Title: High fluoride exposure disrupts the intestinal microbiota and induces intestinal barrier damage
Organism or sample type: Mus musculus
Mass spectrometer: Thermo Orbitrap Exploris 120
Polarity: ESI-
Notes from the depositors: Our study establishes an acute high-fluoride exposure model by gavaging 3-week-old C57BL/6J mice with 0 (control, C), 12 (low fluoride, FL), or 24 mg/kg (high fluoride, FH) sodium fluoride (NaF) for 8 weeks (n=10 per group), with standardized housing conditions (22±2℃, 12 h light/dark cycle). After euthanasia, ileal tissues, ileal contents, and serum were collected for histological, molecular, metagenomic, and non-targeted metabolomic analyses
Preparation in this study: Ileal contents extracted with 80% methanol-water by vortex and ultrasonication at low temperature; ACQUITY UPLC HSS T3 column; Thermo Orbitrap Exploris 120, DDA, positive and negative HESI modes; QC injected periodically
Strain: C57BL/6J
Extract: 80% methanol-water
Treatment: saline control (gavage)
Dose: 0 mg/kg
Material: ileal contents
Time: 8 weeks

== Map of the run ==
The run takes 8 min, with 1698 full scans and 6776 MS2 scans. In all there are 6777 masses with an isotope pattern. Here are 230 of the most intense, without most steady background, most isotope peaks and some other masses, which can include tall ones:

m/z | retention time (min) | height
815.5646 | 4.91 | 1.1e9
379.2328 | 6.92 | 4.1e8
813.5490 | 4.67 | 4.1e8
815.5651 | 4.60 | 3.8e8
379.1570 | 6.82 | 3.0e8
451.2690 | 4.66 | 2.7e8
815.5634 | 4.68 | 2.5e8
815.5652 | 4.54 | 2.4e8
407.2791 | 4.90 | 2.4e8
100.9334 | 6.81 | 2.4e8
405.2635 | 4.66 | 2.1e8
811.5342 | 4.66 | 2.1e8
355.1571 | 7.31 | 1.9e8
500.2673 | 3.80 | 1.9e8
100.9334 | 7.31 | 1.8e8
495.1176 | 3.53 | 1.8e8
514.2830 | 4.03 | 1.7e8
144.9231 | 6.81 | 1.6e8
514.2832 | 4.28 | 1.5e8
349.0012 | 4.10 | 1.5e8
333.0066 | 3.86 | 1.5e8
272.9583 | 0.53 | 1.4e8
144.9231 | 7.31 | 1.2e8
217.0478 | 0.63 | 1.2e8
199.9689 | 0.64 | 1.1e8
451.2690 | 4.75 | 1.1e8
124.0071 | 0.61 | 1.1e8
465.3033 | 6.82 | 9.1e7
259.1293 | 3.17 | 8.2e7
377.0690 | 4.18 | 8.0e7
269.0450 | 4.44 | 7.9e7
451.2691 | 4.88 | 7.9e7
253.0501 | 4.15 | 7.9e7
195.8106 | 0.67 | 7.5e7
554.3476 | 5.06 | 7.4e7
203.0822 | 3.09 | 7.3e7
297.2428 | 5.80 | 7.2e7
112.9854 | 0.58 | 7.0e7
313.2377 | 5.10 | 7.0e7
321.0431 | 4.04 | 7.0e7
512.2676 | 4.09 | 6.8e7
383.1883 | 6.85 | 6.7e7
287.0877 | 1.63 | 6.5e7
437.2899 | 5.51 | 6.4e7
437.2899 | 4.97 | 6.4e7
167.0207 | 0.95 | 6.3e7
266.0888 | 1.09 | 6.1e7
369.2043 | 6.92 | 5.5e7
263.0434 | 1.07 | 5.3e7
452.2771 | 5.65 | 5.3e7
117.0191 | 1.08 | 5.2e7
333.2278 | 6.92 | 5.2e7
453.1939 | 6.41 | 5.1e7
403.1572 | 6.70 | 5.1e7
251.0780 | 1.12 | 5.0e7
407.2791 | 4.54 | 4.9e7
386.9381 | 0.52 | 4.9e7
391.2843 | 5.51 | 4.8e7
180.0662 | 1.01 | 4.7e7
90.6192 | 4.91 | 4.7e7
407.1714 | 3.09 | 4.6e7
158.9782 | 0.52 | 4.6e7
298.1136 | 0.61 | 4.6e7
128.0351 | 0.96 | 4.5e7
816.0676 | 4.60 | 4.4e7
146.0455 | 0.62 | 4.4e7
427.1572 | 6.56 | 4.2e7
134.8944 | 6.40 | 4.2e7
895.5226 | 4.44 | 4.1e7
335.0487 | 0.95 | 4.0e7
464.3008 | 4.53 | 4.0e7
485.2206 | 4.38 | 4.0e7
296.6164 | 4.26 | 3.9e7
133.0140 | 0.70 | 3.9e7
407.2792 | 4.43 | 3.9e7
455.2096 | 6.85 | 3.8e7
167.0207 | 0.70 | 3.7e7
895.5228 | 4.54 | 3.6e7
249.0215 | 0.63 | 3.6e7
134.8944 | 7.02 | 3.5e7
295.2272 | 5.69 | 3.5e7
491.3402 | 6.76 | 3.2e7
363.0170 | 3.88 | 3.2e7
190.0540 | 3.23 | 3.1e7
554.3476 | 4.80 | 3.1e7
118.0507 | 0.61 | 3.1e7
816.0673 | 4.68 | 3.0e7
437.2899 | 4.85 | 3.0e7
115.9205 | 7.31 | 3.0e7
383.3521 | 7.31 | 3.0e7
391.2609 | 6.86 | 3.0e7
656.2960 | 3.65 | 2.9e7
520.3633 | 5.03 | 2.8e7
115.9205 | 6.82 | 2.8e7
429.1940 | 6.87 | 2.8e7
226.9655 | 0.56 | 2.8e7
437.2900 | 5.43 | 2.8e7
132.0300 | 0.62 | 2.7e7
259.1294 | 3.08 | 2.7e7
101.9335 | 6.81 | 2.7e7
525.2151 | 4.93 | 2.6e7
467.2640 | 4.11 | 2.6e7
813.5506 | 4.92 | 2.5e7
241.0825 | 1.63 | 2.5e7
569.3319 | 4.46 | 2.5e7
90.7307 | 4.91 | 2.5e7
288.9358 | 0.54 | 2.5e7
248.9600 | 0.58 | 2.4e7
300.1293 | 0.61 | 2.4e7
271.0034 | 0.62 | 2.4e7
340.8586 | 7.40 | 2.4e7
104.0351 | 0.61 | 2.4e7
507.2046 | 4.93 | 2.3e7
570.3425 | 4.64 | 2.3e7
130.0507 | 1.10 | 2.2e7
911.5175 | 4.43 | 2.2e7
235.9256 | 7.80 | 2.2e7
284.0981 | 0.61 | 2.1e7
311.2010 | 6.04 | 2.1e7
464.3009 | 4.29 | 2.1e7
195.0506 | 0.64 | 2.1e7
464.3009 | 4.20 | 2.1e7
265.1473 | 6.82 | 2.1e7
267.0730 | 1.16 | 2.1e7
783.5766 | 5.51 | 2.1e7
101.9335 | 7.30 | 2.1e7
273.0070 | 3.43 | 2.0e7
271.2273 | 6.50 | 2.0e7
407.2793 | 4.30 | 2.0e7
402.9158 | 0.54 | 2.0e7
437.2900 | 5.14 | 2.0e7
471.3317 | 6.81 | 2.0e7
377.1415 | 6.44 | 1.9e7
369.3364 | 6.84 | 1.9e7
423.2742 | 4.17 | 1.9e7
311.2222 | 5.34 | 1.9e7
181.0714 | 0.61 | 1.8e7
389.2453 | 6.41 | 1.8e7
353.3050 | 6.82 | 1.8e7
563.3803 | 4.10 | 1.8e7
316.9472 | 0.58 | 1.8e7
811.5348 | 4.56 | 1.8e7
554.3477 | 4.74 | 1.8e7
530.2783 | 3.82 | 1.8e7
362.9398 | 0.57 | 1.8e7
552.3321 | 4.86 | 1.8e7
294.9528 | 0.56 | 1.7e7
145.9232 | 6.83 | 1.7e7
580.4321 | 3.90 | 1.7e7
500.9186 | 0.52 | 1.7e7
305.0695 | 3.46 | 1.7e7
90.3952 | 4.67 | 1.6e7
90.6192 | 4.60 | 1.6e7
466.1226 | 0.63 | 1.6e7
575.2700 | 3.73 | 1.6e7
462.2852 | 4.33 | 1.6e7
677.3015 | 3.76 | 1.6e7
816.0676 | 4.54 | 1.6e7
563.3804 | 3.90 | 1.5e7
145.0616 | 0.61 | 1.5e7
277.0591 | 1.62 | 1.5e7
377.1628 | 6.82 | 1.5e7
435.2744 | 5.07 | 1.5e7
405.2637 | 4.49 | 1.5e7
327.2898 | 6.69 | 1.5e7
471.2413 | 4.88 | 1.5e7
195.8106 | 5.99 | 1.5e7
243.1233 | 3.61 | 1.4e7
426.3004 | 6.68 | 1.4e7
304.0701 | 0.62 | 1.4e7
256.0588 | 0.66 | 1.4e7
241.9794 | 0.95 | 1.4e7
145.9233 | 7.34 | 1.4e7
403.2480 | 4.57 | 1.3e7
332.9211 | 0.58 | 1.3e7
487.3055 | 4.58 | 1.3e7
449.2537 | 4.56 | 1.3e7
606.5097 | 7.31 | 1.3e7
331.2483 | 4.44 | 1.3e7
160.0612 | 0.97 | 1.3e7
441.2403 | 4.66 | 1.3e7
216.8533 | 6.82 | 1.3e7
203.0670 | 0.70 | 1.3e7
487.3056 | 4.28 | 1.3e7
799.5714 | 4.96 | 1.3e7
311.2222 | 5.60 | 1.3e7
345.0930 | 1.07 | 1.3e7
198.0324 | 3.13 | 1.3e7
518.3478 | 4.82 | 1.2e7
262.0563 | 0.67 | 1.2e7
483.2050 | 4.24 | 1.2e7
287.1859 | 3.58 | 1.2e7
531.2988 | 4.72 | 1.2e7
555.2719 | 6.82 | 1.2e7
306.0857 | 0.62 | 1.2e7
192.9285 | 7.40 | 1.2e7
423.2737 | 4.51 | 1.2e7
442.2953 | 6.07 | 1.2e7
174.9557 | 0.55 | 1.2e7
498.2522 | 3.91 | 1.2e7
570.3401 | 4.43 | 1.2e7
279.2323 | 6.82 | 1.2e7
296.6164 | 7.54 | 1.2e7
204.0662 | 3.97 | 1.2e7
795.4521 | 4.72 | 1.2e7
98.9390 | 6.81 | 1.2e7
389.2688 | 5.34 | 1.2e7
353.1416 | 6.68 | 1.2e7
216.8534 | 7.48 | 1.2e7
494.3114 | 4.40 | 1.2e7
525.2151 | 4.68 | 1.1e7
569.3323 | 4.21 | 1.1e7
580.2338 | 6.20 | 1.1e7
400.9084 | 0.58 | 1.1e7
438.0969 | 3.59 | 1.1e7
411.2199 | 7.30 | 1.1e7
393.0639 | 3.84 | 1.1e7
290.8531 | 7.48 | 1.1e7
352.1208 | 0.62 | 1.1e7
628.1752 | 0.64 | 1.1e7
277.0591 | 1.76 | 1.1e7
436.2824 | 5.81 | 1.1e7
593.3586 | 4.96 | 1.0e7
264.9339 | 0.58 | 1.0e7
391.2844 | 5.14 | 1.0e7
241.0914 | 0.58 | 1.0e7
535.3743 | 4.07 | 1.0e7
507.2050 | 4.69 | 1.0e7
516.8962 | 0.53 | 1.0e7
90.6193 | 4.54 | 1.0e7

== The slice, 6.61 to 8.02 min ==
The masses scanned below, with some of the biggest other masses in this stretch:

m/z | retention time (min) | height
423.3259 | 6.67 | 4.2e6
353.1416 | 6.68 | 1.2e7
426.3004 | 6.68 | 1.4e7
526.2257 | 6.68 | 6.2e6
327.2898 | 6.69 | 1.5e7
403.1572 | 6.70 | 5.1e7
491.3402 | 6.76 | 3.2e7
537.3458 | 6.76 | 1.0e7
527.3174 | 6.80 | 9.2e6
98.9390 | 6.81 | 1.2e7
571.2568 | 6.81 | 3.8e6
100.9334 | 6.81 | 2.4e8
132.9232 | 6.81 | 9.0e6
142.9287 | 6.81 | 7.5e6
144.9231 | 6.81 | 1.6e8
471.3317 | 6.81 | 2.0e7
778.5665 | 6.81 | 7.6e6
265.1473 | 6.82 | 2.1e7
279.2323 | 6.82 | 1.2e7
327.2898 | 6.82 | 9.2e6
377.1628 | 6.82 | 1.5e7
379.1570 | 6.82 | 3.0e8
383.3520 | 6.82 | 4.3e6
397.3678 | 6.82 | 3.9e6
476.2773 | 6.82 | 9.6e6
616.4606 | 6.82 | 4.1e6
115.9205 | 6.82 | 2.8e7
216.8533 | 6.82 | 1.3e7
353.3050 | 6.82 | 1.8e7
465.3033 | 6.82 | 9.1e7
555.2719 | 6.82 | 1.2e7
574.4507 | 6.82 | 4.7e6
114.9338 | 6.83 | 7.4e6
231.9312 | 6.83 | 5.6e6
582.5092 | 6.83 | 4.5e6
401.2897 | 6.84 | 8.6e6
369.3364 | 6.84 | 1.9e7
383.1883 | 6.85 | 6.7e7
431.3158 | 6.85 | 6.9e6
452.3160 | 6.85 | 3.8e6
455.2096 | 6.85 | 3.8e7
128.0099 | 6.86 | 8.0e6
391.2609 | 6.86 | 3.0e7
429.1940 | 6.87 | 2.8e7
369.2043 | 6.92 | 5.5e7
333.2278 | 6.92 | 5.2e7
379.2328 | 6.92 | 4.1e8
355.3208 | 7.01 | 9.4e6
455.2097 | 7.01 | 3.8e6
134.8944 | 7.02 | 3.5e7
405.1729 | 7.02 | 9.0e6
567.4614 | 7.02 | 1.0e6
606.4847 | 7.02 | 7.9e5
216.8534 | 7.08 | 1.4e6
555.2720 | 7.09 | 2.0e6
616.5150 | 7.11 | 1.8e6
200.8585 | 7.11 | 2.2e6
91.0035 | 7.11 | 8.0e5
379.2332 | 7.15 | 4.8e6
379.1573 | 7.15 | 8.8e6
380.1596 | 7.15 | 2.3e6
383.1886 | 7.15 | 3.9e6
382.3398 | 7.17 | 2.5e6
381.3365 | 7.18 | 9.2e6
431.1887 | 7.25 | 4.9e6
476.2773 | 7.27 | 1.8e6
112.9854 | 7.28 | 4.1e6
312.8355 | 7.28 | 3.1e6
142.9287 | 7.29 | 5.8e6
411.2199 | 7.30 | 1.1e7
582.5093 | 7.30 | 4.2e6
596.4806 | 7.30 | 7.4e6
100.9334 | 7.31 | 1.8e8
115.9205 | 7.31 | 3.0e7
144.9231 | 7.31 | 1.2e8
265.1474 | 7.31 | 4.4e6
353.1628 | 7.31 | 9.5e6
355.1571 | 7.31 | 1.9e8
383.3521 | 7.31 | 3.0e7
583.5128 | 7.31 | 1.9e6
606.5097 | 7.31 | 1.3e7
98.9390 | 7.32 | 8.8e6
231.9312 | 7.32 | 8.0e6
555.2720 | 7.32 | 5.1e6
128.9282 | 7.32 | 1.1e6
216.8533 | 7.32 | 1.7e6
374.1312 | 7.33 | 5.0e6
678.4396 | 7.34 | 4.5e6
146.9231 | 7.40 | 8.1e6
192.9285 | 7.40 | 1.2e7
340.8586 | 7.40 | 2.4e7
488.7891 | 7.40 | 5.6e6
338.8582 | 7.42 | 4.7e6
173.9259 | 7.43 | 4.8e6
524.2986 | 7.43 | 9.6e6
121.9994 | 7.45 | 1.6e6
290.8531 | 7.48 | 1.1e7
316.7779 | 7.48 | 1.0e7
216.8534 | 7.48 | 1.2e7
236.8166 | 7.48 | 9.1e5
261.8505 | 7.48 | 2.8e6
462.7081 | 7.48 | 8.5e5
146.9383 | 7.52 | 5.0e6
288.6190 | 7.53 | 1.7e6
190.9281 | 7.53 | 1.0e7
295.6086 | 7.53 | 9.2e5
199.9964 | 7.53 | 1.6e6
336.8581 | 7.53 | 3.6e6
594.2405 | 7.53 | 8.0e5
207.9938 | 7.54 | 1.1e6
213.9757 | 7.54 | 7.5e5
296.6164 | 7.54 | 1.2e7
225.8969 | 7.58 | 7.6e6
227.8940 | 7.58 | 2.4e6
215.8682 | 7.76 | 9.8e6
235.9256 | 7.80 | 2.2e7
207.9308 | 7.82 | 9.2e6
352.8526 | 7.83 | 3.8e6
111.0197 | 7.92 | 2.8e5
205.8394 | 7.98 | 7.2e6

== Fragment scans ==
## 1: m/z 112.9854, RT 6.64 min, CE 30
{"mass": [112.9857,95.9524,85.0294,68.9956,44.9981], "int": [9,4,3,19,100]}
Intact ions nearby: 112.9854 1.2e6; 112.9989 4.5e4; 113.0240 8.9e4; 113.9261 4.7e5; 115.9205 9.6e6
Ion formula C2F3O2-; adduct and structure open. Much of the strong signal is not assigned to this ion.

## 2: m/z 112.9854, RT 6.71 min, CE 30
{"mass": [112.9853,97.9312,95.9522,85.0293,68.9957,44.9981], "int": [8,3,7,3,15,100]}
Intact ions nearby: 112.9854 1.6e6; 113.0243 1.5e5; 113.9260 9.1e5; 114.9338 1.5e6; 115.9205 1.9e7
Best ion formula, uncertain: C2F3O2-. Much of the strong signal is not assigned to this ion.

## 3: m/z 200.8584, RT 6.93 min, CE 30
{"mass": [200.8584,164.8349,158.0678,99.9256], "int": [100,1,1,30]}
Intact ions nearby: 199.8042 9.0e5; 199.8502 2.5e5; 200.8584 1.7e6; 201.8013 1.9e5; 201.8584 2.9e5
Reads as inorganic or metal-containing ion. A better scan would help confirm this. (p = 0.74)

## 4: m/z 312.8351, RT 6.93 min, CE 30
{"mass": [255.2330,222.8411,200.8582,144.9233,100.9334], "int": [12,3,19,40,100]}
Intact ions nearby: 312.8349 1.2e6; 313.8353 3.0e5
Reads as inorganic or metal-containing ion. (p = 0.80)

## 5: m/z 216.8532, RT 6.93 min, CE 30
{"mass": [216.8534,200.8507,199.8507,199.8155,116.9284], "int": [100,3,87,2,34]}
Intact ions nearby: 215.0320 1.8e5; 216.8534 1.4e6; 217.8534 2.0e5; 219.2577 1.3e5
Reads as inorganic or metal-containing ion. (p = 0.80)

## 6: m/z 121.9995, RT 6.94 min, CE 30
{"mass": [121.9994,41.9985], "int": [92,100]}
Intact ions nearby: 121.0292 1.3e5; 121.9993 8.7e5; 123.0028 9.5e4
Best ion formula, uncertain: C4N3O2-.

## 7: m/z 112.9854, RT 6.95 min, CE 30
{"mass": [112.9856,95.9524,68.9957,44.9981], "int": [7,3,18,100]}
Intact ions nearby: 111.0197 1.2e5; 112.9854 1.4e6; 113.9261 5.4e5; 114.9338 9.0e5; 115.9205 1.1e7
Best ion formula, uncertain: C2F3O2-. Much of the strong signal is not assigned to this ion.

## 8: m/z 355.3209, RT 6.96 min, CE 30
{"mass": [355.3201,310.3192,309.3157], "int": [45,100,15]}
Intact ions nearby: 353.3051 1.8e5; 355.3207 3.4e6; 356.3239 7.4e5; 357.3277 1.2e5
Best ion formula, uncertain: C22H43O3-. Much of the strong signal is not assigned to this ion.

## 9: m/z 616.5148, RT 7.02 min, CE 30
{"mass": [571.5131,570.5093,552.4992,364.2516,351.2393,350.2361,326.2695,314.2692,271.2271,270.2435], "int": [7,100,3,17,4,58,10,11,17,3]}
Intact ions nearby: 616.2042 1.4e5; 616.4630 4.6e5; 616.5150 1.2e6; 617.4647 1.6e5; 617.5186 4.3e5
Ion formula C35H70NO7-; adduct and structure open. (p = 0.99).
Peak assignments: 570.5093 C34H68NO5- (loss of CH2O2); 326.2695 C19H36NO3-; 314.2692 C18H36NO3-; 271.2271 C16H31O3-

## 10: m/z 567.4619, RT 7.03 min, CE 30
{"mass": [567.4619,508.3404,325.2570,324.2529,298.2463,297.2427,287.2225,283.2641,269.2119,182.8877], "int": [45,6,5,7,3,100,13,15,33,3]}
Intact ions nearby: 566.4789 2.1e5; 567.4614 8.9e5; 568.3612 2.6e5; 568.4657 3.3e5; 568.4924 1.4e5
Ion formula C34H63O6-; adduct and structure open. (p = 0.99).
Peak assignments: 567.4619 C34H63O6- (precursor); 297.2427 C18H33O3-; 287.2225 C16H31O4-; 283.2641 C18H35O2-; 269.2119 C16H29O3-

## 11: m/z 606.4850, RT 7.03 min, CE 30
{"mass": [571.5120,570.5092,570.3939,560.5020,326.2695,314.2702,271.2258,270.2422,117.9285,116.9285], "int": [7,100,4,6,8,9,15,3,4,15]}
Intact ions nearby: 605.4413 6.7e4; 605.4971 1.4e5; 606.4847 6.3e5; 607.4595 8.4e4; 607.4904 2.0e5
Ion formula C34H69ClNO5-; adduct and structure open. (p = 0.99).
Peak assignments: 570.5092 C34H68NO5- (loss of HCl); 326.2695 C19H36NO3-; 314.2702 C18H36NO3-

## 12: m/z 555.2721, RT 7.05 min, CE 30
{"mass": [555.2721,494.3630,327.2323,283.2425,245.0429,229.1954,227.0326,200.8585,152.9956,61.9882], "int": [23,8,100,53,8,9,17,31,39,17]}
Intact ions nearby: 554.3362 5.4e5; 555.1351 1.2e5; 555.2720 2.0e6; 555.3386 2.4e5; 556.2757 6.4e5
lysophosphatidylglycerol; LPG 22:6; C28H45O9P; [M-H]-. The chain is known only by its carbons and double bonds.
Peak assignments: 555.2721 C28H44O9P- (precursor); 327.2323 C22H31O2-; 283.2425 C21H31-; 245.0429 C6H14O8P-; 229.1954 C17H25-; 227.0326 C6H12O7P-; 152.9956 C3H6O5P-

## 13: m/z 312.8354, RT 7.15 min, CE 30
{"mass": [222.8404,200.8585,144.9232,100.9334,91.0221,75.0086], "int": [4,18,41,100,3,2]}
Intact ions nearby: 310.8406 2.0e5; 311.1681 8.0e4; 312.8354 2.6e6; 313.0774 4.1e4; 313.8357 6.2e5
Reads as inorganic or metal-containing ion. (p = 0.80)

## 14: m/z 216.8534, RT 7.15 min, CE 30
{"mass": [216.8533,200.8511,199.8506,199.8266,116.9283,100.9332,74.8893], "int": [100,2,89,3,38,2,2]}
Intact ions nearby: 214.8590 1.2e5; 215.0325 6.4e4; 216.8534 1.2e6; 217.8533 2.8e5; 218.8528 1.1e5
Reads as inorganic or metal-containing ion. (p = 0.80)

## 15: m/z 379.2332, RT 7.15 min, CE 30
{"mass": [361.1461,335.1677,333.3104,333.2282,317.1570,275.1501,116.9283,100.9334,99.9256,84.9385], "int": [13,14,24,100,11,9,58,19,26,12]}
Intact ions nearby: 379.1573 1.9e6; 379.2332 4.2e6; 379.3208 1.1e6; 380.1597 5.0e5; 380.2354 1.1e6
Best ion formula, uncertain: C18H35O8-. This ion alone may not settle the call.

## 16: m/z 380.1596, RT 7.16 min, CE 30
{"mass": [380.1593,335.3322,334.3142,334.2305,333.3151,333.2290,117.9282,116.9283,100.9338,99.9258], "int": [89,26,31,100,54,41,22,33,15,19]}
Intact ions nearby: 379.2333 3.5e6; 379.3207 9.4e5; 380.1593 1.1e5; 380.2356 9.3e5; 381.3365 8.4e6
No confident formula. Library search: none. The spectrum may be mixed.

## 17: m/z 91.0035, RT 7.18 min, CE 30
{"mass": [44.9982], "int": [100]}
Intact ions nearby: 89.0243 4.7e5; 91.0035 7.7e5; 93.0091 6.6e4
Ion formula C2H3O4-; adduct and structure open. A better scan would help confirm this. (p = 0.93).
Peak assignments: 44.9982 CHO2- (loss of CH2O2)

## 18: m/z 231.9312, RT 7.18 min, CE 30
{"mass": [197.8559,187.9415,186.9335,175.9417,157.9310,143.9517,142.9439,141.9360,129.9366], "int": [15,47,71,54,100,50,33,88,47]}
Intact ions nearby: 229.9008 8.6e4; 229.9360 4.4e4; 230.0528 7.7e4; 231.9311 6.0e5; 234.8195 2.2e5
Reads as inorganic or metal-containing ion. (p = 0.80)

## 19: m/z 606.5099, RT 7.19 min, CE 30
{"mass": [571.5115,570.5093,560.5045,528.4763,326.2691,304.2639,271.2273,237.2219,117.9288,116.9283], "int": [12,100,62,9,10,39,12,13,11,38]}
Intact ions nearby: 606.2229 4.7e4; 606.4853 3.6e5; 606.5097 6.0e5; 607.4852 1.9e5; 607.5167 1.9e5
Ion formula C37H68NO5-; adduct and structure open.

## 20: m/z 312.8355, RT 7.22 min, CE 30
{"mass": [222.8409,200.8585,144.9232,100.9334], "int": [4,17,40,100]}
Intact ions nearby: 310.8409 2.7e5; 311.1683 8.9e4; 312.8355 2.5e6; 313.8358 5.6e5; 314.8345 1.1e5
Reads as inorganic or metal-containing ion. (p = 0.80)

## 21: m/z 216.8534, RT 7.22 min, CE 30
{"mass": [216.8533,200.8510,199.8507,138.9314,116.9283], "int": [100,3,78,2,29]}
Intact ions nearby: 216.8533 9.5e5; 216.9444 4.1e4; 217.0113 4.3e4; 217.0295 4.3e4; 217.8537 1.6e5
Reads as inorganic or metal-containing ion. (p = 0.80)

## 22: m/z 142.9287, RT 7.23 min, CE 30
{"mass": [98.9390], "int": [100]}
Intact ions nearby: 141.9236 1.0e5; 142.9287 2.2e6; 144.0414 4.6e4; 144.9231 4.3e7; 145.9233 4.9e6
Reads as inorganic or metal-containing ion. A better scan would help confirm this. (p = 0.78)

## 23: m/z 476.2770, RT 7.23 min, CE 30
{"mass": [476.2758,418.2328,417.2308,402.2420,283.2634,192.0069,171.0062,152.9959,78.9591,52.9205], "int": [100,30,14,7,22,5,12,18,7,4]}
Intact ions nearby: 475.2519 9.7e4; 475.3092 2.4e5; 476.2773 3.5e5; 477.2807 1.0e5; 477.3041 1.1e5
Ion formula C23H43NO7P-; adduct and structure open. (p = 0.91). Likely class: Glycerophospholipids.
Peak assignments: 476.2758 C23H43NO7P- (precursor); 283.2634 C18H35O2-; 192.0069 C5H7NO5P-; 171.0062 C3H8O6P-; 152.9959 C3H6O5P-; 78.9591 O3P-

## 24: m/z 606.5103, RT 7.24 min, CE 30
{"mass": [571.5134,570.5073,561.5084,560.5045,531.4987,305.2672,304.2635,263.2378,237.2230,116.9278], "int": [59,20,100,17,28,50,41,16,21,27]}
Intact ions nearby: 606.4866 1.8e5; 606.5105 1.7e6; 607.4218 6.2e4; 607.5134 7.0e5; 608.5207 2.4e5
Best ion formula, uncertain: C37H68NO5-.

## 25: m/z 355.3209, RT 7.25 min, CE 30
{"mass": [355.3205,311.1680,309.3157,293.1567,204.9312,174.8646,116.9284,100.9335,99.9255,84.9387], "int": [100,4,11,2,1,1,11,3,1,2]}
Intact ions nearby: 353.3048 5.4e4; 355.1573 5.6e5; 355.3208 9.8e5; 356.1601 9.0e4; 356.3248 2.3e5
Ion formula C22H43O3-; adduct and structure open.

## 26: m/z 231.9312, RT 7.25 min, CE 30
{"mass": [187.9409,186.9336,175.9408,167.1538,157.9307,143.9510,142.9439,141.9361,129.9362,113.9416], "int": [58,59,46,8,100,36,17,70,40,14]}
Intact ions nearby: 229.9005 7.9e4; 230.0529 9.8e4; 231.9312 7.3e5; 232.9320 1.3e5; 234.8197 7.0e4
Reads as inorganic or metal-containing ion. (p = 0.80)

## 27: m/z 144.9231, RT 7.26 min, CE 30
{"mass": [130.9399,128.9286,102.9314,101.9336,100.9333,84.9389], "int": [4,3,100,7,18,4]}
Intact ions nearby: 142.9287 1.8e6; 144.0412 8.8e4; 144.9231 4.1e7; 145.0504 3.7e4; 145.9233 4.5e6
Reads as inorganic or metal-containing ion. (p = 0.80)

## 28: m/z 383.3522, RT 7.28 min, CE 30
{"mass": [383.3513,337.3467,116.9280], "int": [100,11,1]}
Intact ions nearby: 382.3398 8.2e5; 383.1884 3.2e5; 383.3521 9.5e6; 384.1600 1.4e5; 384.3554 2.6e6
Ion formula C24H47O3-; adduct and structure open. A better scan would help confirm this. (p = 0.98).
Peak assignments: 383.3513 C24H47O3- (precursor); 337.3467 C23H45O- (loss of CH2O2)

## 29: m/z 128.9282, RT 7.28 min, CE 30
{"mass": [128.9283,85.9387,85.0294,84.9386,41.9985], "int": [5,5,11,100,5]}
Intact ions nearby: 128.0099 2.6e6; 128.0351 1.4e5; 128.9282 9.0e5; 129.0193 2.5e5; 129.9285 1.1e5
Reads as inorganic or metal-containing ion. (p = 0.80)

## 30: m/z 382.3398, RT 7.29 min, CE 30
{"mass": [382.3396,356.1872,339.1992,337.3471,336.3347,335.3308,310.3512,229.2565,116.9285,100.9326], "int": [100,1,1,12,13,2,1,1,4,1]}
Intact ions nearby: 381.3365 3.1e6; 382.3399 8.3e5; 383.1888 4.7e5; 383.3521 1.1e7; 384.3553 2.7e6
Ion formula C24H45O3-; adduct and structure open. What was isolated is the M+1 isotope of that ion.

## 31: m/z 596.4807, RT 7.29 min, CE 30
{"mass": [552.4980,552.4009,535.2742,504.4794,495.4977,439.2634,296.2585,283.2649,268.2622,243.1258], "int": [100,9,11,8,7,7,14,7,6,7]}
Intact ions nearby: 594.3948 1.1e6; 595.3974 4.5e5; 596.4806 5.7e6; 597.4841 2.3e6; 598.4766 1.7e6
Ranked ion formulas (unconfirmed): C35H67NO4P- 0.09. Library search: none.

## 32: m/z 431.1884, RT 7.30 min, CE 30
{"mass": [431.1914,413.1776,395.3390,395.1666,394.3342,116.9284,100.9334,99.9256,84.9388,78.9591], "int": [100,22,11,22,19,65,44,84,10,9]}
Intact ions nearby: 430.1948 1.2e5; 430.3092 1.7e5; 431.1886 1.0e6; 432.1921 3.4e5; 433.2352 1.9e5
Precursor loses H2O to 413.1776, 2 H2O to 395.1666. No confident formula. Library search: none.

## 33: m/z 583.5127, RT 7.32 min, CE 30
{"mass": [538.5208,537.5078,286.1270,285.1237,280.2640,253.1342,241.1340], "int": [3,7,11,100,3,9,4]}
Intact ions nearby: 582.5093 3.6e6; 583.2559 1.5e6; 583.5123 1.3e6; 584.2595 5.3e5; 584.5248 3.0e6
Best ion formula, uncertain: C35H68NO5-. What was isolated is the M+1 isotope of that ion. The spectrum may be mixed.

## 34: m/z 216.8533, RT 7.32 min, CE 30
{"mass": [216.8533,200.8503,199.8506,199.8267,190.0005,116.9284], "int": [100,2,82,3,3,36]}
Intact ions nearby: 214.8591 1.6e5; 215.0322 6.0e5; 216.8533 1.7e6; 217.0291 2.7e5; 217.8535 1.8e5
Reads as inorganic or metal-containing ion. (p = 0.80)

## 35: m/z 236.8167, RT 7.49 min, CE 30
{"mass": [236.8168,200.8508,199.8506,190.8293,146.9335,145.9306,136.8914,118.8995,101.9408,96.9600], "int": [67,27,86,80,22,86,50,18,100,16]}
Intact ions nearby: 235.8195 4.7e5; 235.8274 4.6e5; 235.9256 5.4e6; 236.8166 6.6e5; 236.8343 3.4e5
Reads as inorganic or metal-containing ion. (p = 0.80) The spectrum may be mixed.

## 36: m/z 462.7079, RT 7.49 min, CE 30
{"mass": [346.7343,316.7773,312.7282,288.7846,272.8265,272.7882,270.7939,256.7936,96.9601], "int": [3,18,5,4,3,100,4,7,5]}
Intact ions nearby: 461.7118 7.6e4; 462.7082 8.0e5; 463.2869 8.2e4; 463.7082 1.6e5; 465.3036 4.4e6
Reads as inorganic or metal-containing ion. (p = 0.80)

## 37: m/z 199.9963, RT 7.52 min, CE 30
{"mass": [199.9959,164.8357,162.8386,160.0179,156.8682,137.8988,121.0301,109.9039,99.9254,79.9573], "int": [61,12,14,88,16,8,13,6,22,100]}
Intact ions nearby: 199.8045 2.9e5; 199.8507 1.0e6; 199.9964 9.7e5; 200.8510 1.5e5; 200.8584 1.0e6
Reads as inorganic or metal-containing ion. (p = 0.80) The spectrum may be mixed.

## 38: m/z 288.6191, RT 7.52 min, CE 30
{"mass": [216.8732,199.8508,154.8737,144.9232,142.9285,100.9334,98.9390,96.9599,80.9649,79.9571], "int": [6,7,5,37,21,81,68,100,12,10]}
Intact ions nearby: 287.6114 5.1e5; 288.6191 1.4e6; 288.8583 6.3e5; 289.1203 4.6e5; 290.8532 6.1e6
Reads as inorganic or metal-containing ion. (p = 0.80)

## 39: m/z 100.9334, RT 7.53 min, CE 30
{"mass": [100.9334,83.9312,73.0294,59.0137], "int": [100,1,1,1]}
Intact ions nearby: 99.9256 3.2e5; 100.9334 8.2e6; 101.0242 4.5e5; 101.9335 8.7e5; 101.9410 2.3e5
Reads as inorganic or metal-containing ion. A better scan would help confirm this. (p = 0.78)

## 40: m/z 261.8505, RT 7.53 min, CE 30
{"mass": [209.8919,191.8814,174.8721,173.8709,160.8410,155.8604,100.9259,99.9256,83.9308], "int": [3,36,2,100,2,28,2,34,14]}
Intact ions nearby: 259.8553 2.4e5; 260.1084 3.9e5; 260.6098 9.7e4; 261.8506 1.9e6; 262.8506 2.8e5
Reads as inorganic or metal-containing ion. (p = 0.80)

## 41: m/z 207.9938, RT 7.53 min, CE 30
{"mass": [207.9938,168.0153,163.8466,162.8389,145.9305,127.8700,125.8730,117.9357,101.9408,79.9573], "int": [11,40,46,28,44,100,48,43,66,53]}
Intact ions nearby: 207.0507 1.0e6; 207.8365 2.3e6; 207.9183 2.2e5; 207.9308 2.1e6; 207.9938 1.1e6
Reads as inorganic or metal-containing ion. (p = 0.80) The spectrum may be mixed.

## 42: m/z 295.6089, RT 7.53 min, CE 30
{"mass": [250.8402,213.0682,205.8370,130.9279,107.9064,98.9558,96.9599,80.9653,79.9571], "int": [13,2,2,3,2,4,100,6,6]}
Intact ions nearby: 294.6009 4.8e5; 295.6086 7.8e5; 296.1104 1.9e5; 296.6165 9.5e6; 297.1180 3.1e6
Reads as inorganic or metal-containing ion. (p = 0.80)

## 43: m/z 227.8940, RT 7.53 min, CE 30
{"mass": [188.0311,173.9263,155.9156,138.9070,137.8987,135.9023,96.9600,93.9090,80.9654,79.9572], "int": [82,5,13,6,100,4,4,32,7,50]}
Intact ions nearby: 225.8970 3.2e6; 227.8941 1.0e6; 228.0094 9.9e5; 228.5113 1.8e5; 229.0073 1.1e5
Reads as inorganic or metal-containing ion. (p = 0.80) The spectrum may be mixed.

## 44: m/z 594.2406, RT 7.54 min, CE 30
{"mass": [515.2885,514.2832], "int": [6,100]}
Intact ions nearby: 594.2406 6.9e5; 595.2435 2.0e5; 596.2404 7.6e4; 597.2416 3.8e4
Ion C26H44NO10S2-, likely [M-H]- of C26H45NO10S2; structure open. (p = 0.89). Likely class: Steroids and steroid derivatives.
Ranked candidates for C26H45NO10S2 [M-H]-: CC(CCC(=O)NCCS(=O)(=O)O)C1CCC2C3C(OS(=O)(=O)O)CC4CC(O)CCC4(C)C3CC(O)C12C, p=0.12; CC(CCC(=O)NCCS(=O)(=O)O)C1CCC2C3C(OS(=O)(=O)O)C(O)C4CC(O)CCC4(C)C3CCC12C, p=0.10; 3-Sulfocholyltaurine, CC(CCC(=O)NCCS(=O)(=O)O)C1CCC2C3C(O)CC4CC(OS(=O)(=O)O)CCC4(C)C3CC(O)C12C, p=0.10; none of these, p=0.68
Peak assignments: 514.2832 C26H44NO7S- (loss of SO3)

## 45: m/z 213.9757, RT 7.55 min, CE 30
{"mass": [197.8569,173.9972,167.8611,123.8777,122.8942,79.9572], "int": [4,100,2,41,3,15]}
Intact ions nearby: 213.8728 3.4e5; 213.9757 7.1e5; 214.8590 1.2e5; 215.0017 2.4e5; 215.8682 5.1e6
Reads as inorganic or metal-containing ion. (p = 0.65)

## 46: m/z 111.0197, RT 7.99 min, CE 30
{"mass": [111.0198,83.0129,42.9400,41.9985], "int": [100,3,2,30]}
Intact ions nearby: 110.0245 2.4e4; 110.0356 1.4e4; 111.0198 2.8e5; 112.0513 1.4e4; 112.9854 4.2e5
Ion C4H3N2O2-, likely [M-H]- of C4H4N2O2; structure open. (p = 0.78).
Peak assignments: 111.0198 C4H3N2O2- (precursor); 41.9985 CNO- (loss of C3H3NO)

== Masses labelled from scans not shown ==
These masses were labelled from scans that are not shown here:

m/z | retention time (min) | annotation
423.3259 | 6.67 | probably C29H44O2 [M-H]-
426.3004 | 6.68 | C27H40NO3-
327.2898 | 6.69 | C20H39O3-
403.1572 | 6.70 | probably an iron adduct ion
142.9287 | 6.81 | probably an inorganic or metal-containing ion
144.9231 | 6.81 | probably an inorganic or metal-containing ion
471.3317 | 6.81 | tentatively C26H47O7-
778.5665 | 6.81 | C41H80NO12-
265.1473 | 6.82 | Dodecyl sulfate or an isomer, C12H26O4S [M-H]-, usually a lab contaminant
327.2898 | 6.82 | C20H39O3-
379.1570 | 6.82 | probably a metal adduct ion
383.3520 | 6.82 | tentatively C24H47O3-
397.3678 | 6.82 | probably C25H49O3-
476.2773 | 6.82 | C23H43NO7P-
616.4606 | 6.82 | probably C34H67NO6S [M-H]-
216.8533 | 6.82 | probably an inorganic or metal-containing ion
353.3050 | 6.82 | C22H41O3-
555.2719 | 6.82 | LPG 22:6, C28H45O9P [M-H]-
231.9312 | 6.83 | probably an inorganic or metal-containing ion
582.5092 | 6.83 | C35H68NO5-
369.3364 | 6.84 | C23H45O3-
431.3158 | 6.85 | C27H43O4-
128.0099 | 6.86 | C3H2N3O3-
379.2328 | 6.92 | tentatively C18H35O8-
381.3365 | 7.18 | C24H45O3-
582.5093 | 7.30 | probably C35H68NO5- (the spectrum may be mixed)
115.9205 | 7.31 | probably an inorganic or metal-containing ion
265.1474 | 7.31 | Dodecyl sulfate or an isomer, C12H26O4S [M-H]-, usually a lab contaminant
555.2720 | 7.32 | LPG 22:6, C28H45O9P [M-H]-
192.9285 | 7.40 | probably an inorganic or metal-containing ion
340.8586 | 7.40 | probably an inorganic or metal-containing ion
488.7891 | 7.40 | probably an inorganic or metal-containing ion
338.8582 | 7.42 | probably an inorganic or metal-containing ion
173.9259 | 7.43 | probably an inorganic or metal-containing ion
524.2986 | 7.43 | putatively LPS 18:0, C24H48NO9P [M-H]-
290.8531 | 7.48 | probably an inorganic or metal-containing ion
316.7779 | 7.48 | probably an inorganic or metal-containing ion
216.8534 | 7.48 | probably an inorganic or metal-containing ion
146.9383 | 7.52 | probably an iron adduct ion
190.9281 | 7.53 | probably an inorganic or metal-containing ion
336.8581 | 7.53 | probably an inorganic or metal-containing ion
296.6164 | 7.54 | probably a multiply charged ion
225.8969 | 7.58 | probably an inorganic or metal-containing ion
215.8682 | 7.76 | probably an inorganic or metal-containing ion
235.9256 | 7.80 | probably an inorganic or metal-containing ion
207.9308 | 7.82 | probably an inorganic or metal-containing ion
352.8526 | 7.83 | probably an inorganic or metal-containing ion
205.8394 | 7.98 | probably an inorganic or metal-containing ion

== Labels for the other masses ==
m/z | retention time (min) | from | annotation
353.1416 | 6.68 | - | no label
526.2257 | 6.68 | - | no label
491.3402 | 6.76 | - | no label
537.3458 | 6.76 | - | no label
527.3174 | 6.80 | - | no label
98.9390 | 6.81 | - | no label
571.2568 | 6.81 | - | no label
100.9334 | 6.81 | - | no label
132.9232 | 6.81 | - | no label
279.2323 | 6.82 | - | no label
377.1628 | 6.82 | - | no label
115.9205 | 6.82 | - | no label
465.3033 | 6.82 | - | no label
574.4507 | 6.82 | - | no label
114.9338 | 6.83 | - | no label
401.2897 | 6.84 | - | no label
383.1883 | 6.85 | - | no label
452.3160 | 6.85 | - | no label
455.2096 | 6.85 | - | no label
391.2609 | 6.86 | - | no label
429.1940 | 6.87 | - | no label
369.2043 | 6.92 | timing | probably [M+Cl]- of the molecule that gives 379.2328 (tentatively C17H34O6)
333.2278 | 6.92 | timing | probably [M-H]- of the molecule that gives 379.2328 (tentatively C17H34O6)
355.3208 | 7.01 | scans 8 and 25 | tentatively C22H43O3- (the spectrum may be mixed)
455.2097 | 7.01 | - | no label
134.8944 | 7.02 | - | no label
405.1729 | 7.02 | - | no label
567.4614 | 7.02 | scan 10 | C34H63O6-
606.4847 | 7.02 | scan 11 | C34H69ClNO5-
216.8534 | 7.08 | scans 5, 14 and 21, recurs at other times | probably an inorganic or metal-containing ion (perhaps background, or a peak's tail)
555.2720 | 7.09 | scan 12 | LPG 22:6, C28H45O9P [M-H]-
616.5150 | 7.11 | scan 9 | C35H70NO7-
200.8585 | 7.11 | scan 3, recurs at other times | probably an inorganic or metal-containing ion (perhaps background, or a peak's tail)
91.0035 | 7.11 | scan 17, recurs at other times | probably C2H3O4- (perhaps background, or a peak's tail)
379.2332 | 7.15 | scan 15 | tentatively C18H35O8-
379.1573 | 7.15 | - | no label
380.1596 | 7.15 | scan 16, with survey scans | probably an isotope peak of 379.1573
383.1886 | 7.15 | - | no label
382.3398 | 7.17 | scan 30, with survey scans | probably an isotope peak of 381.3365
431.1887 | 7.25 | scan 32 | no label
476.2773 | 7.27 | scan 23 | C23H43NO7P-
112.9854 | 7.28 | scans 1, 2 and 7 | probably C2F3O2- (the spectrum may be mixed)
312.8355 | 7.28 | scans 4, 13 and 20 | probably an inorganic or metal-containing ion
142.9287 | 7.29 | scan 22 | probably an inorganic or metal-containing ion
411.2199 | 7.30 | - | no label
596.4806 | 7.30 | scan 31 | no label
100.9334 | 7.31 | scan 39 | probably an inorganic or metal-containing ion
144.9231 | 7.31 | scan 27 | probably an inorganic or metal-containing ion
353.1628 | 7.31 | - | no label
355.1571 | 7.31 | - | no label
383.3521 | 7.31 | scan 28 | probably C24H47O3-
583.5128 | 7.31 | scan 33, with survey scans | probably an isotope peak of 582.5093
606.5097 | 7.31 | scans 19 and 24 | probably C37H68NO5-
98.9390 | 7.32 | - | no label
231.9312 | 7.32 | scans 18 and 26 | probably an inorganic or metal-containing ion
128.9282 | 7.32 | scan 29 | probably an inorganic or metal-containing ion
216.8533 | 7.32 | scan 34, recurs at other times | probably an inorganic or metal-containing ion (perhaps background, or a peak's tail)
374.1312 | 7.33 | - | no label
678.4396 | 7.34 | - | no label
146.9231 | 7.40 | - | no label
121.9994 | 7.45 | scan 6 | tentatively C4N3O2-
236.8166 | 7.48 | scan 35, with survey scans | probably an isotope peak of 234.8195
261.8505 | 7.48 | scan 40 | probably an inorganic or metal-containing ion
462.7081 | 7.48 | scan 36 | probably an inorganic or metal-containing ion
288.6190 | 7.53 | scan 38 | probably an inorganic or metal-containing ion
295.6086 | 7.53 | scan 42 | probably an inorganic or metal-containing ion
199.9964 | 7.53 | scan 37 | probably an inorganic or metal-containing ion
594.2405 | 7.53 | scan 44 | probably C26H45NO10S2 [M-H]-
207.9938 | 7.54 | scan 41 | probably an inorganic or metal-containing ion
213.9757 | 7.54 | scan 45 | probably an inorganic or metal-containing ion
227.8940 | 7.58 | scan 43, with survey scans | probably an isotope peak of 225.8969
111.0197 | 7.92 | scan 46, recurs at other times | probably C4H4N2O2 [M-H]- (perhaps background, or a peak's tail)

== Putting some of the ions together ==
- At 6.92 min, 3 masses probably come from one molecule, C17H34O6: 379.2328 [M+HCOO]-, 333.2278 [M-H]- and 369.2043 [M+Cl]-.